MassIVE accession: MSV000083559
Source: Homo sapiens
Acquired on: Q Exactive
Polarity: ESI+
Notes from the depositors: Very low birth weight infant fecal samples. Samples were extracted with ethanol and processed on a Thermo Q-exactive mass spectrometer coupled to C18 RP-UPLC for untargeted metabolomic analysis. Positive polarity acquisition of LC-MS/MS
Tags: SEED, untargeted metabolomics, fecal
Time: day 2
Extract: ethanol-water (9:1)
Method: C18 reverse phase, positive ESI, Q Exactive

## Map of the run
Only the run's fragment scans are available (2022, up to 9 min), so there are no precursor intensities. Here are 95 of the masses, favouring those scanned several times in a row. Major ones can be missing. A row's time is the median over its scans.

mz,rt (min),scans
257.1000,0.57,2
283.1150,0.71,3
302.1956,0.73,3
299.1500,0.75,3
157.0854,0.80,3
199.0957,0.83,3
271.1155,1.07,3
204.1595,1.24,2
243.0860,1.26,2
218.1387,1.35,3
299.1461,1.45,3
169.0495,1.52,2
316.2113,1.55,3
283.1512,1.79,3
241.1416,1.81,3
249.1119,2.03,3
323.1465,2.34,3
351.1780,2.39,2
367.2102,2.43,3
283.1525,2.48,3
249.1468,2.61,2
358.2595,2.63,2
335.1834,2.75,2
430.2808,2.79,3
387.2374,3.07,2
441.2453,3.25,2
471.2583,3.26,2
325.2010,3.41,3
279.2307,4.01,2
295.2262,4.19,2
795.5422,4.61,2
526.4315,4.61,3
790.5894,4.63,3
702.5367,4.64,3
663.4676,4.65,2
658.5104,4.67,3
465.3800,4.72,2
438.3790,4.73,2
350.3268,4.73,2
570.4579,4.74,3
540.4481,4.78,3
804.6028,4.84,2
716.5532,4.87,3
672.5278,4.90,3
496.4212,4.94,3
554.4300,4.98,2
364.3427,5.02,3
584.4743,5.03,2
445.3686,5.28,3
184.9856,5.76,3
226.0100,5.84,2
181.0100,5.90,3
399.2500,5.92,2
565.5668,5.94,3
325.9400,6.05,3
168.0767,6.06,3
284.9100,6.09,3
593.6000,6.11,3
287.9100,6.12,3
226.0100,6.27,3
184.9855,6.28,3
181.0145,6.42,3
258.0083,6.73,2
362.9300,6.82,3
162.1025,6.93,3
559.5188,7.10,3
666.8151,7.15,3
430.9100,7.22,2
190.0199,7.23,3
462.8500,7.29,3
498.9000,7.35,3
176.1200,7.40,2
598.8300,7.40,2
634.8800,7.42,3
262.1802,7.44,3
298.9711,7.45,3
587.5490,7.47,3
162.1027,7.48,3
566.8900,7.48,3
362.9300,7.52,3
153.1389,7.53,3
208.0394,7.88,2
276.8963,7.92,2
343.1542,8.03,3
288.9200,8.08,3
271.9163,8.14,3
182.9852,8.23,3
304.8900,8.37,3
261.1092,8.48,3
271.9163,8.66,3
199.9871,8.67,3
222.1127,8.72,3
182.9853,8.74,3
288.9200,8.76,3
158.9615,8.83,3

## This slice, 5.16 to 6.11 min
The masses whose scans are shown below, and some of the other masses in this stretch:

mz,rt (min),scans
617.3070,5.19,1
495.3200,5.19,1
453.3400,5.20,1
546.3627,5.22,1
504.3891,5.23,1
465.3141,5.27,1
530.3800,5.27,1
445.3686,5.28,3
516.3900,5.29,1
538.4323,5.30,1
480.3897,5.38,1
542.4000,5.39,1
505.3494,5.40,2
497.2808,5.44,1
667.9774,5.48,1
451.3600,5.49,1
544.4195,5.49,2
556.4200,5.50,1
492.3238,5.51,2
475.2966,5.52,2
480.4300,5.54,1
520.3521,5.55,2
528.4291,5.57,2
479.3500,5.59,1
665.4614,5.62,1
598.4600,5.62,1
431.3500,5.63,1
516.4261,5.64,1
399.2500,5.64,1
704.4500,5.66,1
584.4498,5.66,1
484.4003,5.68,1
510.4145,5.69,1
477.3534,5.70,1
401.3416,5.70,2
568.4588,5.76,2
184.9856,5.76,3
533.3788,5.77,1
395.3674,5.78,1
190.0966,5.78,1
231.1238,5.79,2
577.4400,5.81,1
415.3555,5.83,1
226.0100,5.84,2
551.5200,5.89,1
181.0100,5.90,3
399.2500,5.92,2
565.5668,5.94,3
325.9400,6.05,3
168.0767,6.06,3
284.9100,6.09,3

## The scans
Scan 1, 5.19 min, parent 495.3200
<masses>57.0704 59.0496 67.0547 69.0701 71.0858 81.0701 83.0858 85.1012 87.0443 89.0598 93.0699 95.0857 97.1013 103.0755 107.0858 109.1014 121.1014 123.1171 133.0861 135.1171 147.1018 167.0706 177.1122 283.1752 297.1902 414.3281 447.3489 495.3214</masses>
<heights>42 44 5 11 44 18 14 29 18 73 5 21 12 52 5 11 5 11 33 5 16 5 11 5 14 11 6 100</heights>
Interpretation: Small ions: 135.1171 C10H15+, 123.1171 C9H15+, 121.1014 C9H13+, 109.1014 C8H13+, 107.0858 C8H11+, 97.1013 C7H13+, 95.0857 C7H11+, 93.0699 C7H9+, 89.0598 C4H9O2+, 87.0443 C4H7O2+, 85.1012 C6H13+, 83.0858 C6H11+, 81.0701 C6H9+, 71.0858 C5H11+, 69.0701 C5H9+, 67.0547 C5H7+, 59.0496 C3H7O+, 57.0704 C4H9+. Commonly read as 89.0598 (polyethylene glycol unit), though other structures fit. Candidate ion formulas, none certain: C23H48N2O7P+ 0.12.

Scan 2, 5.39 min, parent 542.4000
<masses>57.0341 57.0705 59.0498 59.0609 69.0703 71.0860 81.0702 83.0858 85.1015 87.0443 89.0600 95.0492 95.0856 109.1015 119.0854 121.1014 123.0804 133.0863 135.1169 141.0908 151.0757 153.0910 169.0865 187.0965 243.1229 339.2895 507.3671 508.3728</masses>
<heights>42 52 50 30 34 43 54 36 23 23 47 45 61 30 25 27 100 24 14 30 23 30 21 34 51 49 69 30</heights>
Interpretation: Small ions: 135.1169 C10H15+, 133.0863 C6H13O3+, 121.1014 C9H13+, 119.0854 C9H11+, 109.1015 C8H13+, 95.0856 C7H11+, 89.0600 C4H9O2+, 87.0443 C4H7O2+, 85.1015 C6H13+, 83.0858 C6H11+, 81.0702 C6H9+, 71.0860 C5H11+, 69.0703 C5H9+, 59.0609 C2H7N2+, 59.0498 C3H7O+, 57.0705 C4H9+, 57.0341 C3H5O+. Commonly read as 133.0863 (polyethylene glycol unit), 89.0600 (polyethylene glycol unit), though other structures fit.

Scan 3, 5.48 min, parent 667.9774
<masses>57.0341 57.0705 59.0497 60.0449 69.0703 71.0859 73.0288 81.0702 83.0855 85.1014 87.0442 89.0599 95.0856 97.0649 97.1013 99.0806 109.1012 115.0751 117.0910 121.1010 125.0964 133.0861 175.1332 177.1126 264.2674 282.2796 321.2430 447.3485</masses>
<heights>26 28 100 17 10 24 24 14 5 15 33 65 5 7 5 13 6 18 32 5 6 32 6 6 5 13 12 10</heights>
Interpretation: Small ions: 121.1010 C9H13+, 109.1012 C8H13+, 95.0856 C7H11+, 89.0599 C4H9O2+, 87.0442 C4H7O2+, 85.1014 C6H13+, 81.0702 C6H9+, 73.0288 C3H5O2+, 71.0859 C5H11+, 69.0703 C5H9+, 60.0449 C2H6NO+, 59.0497 C3H7O+, 57.0705 C4H9+, 57.0341 C3H5O+. Commonly read as 89.0599 (polyethylene glycol unit), though other structures fit.

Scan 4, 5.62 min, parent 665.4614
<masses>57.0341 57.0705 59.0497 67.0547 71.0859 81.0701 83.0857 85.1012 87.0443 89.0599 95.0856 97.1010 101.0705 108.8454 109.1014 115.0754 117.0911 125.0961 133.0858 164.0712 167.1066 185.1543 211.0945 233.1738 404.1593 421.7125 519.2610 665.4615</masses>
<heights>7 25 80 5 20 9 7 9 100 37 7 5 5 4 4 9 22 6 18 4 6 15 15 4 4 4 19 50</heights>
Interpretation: Ion formula probably C36H66NaO9+.
Assigned peaks:
  m/z 57.0341 C3H5O+
  m/z 57.0705 C4H9+
  m/z 59.0497 C3H7O+
  m/z 67.0547 C5H7+
  m/z 71.0859 C5H11+
  m/z 81.0701 C6H9+
  m/z 83.0857 C6H11+
  m/z 85.1012 C6H13+
  m/z 87.0443 C4H7O2+
  m/z 95.0856 C7H11+
  m/z 97.1010 C7H13+
  m/z 109.1014 C8H13+
  m/z 115.0754 C6H11O2+
  m/z 117.0911 C6H13O2+
  m/z 125.0961 C8H13O+
  m/z 167.1066 C10H15O2+
  m/z 185.1543 C11H21O2+
  m/z 211.0945 C9H16NaO4+
  m/z 665.4615 precursor

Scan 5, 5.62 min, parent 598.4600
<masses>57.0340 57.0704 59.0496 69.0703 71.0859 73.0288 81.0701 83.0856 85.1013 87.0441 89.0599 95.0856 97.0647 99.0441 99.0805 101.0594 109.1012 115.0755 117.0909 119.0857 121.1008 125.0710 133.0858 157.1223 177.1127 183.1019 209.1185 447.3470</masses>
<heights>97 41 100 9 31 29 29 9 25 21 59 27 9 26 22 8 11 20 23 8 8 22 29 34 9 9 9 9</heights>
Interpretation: Small ions: 121.1008 C9H13+, 119.0857 C9H11+, 109.1012 C8H13+, 95.0856 C7H11+, 89.0599 C4H9O2+, 87.0441 C4H7O2+, 85.1013 C6H13+, 83.0856 C6H11+, 81.0701 C6H9+, 73.0288 C3H5O2+, 71.0859 C5H11+, 69.0703 C5H9+, 59.0496 C3H7O+, 57.0704 C4H9+, 57.0340 C3H5O+. Commonly read as 89.0599 (polyethylene glycol unit), though other structures fit.

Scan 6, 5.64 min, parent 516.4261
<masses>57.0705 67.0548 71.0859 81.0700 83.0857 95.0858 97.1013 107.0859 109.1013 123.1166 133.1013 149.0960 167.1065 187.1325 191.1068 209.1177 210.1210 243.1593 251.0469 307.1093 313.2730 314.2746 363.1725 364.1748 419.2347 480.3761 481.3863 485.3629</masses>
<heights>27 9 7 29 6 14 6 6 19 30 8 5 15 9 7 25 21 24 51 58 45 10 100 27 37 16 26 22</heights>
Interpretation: Ion formula C29H58NO6+; adduct and structure open.

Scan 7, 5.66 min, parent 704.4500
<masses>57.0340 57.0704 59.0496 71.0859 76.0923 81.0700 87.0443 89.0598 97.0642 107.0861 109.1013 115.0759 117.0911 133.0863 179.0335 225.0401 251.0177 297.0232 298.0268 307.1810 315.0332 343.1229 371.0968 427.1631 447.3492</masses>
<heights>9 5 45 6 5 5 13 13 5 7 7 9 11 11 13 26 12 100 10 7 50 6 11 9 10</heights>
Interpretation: Small ions: 133.0863 C6H13O3+, 115.0759 C6H11O2+, 109.1013 C8H13+, 107.0861 C8H11+, 89.0598 C4H9O2+, 87.0443 C4H7O2+, 81.0700 C6H9+, 71.0859 C5H11+, 59.0496 C3H7O+, 57.0704 C4H9+, 57.0340 C3H5O+. Candidate ion formulas, none certain: C36H67NO10P+ 0.27.

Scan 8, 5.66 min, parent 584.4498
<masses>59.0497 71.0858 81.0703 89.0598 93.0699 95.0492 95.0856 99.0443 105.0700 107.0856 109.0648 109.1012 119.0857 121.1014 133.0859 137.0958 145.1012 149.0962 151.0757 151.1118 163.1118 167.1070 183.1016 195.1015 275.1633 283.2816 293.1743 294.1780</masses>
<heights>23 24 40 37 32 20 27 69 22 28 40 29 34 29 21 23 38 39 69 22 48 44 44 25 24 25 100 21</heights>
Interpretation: Ion formula probably C33H62NO7+. Confidence 0.63.
Assigned peaks:
  m/z 59.0497 C3H7O+
  m/z 71.0858 C5H11+
  m/z 81.0703 C6H9+
  m/z 93.0699 C7H9+
  m/z 95.0492 C6H7O+
  m/z 95.0856 C7H11+
  m/z 99.0443 C5H7O2+
  m/z 105.0700 C8H9+
  m/z 107.0856 C8H11+
  m/z 109.0648 C7H9O+
  m/z 109.1012 C8H13+
  m/z 119.0857 C9H11+
  m/z 121.1014 C9H13+
  m/z 137.0958 C9H13O+
  m/z 145.1012 C11H13+
  m/z 149.0962 C10H13O+
  m/z 151.0757 C9H11O2+
  m/z 151.1118 C10H15O+
  m/z 163.1118 C11H15O+
  m/z 167.1070 C10H15O2+
  m/z 183.1016 C10H15O3+
  m/z 195.1015 C11H15O3+
  m/z 275.1633 C17H23O3+
  m/z 293.1743 C17H25O4+

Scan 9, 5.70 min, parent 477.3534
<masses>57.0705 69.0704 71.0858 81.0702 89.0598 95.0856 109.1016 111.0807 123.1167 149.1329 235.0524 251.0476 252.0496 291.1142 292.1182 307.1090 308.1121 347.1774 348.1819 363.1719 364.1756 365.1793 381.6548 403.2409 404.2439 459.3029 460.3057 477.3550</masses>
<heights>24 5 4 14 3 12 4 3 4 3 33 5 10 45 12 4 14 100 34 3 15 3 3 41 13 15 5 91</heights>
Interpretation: Ion formula probably C27H50NaO5+. A better scan would help confirm this. Some main peaks are unassigned, so the spectrum may be mixed.

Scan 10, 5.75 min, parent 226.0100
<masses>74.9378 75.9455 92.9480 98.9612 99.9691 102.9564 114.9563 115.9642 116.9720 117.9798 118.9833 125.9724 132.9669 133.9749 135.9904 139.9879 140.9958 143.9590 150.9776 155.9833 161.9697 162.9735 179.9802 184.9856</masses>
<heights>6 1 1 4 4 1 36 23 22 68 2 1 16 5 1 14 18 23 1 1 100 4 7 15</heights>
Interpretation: Reads as inorganic or metal-containing ion. Confidence 0.80.

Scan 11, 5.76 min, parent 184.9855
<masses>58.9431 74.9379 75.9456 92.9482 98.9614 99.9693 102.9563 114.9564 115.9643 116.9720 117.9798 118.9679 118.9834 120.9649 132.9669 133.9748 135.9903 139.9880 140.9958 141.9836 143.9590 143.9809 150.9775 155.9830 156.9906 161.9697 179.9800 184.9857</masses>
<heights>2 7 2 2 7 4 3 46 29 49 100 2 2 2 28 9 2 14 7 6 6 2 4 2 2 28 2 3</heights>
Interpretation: Reads as inorganic or metal-containing ion. Confidence 0.80.

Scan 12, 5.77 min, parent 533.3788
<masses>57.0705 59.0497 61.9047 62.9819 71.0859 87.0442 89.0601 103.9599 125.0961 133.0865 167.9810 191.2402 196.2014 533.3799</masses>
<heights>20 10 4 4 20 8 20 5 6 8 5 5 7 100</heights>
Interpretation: Likely formula C30H54O6 ([M+Na]+, ion C30H54NaO6+). This ion alone may not settle the call. Confidence 0.76.
Assigned peaks:
  m/z 57.0705 C4H9+
  m/z 59.0497 C3H7O+
  m/z 71.0859 C5H11+
  m/z 87.0442 C4H7O2+
  m/z 125.0961 C8H13O+
  m/z 533.3799 precursor

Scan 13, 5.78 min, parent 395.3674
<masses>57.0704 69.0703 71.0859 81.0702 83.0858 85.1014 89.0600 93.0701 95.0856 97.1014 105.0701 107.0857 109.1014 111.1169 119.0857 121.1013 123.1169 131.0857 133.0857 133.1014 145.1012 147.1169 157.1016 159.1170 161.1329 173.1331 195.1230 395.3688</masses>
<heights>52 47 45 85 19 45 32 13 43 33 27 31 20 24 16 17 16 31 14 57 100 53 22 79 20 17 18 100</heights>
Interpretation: Likely formula C29H50O2 ([M+H-2H2O]+, ion C29H47+). Confidence 0.86. Likely class: Steroids and steroid derivatives.
Assigned peaks:
  m/z 57.0704 C4H9+
  m/z 69.0703 C5H9+
  m/z 71.0859 C5H11+
  m/z 81.0702 C6H9+
  m/z 83.0858 C6H11+
  m/z 85.1014 C6H13+
  m/z 93.0701 C7H9+
  m/z 95.0856 C7H11+
  m/z 97.1014 C7H13+
  m/z 105.0701 C8H9+
  m/z 107.0857 C8H11+
  m/z 109.1014 C8H13+
  m/z 111.1169 C8H15+
  m/z 119.0857 C9H11+
  m/z 121.1013 C9H13+
  m/z 123.1169 C9H15+
  m/z 131.0857 C10H11+
  m/z 133.1014 C10H13+
  m/z 145.1012 C11H13+
  m/z 147.1169 C11H15+
  m/z 157.1016 C12H13+
  m/z 159.1170 C12H15+
  m/z 161.1329 C12H17+
  m/z 173.1331 C13H17+
  m/z 395.3688 precursor

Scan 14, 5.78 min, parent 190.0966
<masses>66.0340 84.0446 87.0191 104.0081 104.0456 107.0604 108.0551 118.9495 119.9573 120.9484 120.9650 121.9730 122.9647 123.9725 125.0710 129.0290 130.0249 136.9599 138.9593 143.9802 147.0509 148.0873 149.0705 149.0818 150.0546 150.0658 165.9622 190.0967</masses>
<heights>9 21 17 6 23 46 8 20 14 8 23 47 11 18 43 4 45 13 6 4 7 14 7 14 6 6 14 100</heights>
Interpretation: Likely formula C10H11N3O ([M+H]+, ion C10H12N3O+). Some main peaks are unassigned, so the spectrum may be mixed.

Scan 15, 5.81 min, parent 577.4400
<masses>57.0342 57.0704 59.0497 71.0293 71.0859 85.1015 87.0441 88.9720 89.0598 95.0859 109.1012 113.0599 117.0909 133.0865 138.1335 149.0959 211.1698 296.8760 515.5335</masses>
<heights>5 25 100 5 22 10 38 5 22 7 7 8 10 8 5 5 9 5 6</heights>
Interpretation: Ion formula probably C33H62NaO6+. This ion alone may not settle the call. Confidence 0.53.
Assigned peaks:
  m/z 57.0342 C3H5O+
  m/z 57.0704 C4H9+
  m/z 59.0497 C3H7O+
  m/z 71.0859 C5H11+
  m/z 85.1015 C6H13+
  m/z 87.0441 C4H7O2+
  m/z 95.0859 C7H11+
  m/z 109.1012 C8H13+
  m/z 113.0599 C6H9O2+
  m/z 117.0909 C6H13O2+
  m/z 149.0959 C10H13O+
  m/z 211.1698 C13H23O2+

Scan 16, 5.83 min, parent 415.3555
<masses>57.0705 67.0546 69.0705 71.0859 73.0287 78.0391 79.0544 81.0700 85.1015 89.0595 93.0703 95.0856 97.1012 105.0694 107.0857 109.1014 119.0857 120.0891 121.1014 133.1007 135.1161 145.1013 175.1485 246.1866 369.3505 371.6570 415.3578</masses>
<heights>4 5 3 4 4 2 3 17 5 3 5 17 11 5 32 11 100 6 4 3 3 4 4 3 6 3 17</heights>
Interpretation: Likely formula C28H46O2 ([M+H]+, ion C28H47O2+). Confidence 0.90. Likely class: Steroids and steroid derivatives.
Possible structures for C28H46O2 [M+H]+ (probability):
  0.14 7-Ketocampesterol, CC(C)C(C)CCC(C)C1CCC2C3C(=O)C=C4CC(O)CCC4(C)C3CCC12C
  0.09 CCC(CCCC1CCC2C3C(=O)C=C4CC(O)CCC4(C)C3CCC12C)C(C)C
  0.05 CC(CCCC(C)(C)C)C1CCC2C3C(=O)C=C4CC(O)CCC4(C)C3CCC12C
  0.03 CC(C)C(C)CCC(C)C1CCC2C3C(=O)C(=O)C4CCCCC4(C)C3CCC12C
  0.69 something else
Assigned peaks:
  m/z 67.0546 C5H7+
  m/z 71.0859 C5H11+
  m/z 73.0287 C3H5O2+
  m/z 81.0700 C6H9+
  m/z 85.1015 C6H13+
  m/z 93.0703 C7H9+
  m/z 95.0856 C7H11+
  m/z 97.1012 C7H13+
  m/z 105.0694 C8H9+
  m/z 107.0857 C8H11+
  m/z 109.1014 C8H13+
  m/z 119.0857 C9H11+
  m/z 121.1014 C9H13+
  m/z 145.1013 C11H13+
  m/z 369.3505 C27H45+ (loss of CH2O2)
  m/z 415.3578 precursor

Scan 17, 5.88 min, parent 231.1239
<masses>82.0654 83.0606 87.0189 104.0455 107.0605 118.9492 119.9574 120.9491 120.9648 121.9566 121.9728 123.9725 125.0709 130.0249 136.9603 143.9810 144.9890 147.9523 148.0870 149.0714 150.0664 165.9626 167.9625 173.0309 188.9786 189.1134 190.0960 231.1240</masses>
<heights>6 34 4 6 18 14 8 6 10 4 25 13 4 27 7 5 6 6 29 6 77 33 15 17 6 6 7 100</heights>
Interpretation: Ion formula C12H15N4O+; adduct and structure open. A better scan would help confirm this.

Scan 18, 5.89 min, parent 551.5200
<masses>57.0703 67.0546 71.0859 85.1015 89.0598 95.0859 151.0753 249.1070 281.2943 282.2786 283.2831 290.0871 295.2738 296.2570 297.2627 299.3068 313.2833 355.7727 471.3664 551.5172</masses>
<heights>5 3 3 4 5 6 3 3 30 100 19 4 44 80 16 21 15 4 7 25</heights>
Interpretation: Small ions: 95.0859 C7H11+, 89.0598 C4H9O2+, 57.0703 C4H9+.

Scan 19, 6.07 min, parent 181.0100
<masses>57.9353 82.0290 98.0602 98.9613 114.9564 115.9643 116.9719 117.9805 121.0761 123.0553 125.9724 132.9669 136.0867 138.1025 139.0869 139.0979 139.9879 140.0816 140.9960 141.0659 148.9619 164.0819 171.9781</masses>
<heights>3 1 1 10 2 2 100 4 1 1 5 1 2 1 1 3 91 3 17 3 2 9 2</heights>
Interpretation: Reads as inorganic or metal-containing ion. A better scan would help confirm this. Confidence 0.77.

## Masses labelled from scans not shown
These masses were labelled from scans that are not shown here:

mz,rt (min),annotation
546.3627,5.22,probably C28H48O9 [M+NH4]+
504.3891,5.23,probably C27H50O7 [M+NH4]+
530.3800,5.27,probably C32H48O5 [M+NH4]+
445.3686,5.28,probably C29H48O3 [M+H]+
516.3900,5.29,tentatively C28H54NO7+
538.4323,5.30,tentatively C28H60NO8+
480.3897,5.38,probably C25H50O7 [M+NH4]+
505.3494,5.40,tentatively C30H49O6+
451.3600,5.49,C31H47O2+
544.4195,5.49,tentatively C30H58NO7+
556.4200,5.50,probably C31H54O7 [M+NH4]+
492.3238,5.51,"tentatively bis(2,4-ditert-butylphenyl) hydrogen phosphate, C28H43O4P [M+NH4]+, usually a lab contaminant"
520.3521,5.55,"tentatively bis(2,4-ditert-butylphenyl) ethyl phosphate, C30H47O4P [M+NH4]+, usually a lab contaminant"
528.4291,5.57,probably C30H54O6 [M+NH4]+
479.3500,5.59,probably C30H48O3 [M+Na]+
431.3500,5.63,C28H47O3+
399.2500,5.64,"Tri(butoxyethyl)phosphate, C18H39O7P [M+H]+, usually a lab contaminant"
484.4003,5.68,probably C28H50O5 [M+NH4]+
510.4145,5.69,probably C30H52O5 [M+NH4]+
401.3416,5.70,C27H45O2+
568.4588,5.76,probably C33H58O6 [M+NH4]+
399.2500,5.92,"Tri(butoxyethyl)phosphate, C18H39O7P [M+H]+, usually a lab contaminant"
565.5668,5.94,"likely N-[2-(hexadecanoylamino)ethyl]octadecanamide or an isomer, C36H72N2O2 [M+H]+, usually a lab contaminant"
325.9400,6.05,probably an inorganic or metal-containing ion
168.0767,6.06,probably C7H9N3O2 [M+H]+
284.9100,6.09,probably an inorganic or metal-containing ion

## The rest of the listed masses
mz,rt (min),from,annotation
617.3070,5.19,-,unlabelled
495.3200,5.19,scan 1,unlabelled
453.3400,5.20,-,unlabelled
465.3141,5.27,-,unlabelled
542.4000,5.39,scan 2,unlabelled
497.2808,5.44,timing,"probably [M+Na]+ of the molecule that gives 492.3238 (C28H43O4P), usually a lab contaminant"
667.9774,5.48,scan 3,unlabelled
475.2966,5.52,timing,"probably [M+H]+ of the molecule that gives 492.3238 (C28H43O4P), usually a lab contaminant"
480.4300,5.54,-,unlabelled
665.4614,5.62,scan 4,tentatively C36H66NaO9+
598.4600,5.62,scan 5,unlabelled
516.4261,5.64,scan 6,probably C29H58NO6+
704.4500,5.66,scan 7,unlabelled
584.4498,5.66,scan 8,tentatively C33H62NO7+
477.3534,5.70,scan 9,tentatively C27H50NaO5+ (the spectrum may be mixed)
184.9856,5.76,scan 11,probably an inorganic or metal-containing ion
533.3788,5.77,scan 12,probably C30H54O6 [M+Na]+
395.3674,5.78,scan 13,probably C29H50O2 [M+H-2H2O]+
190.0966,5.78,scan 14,probably C10H11N3O [M+H]+ (the spectrum may be mixed)
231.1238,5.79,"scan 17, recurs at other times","probably C12H15N4O+ (perhaps background, or a peak's tail)"
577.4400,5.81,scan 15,tentatively C33H62NaO6+
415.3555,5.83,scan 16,probably C28H46O2 [M+H]+
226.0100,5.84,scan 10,probably an inorganic or metal-containing ion
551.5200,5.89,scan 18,unlabelled
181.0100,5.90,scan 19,probably an inorganic or metal-containing ion

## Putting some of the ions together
- At 5.51 min, 3 masses probably come from one molecule, tentatively bis(2,4-ditert-butylphenyl) hydrogen phosphate (C28H43O4P), usually a lab contaminant: 492.3238 [M+NH4]+, 475.2966 [M+H]+ and 497.2808 [M+Na]+.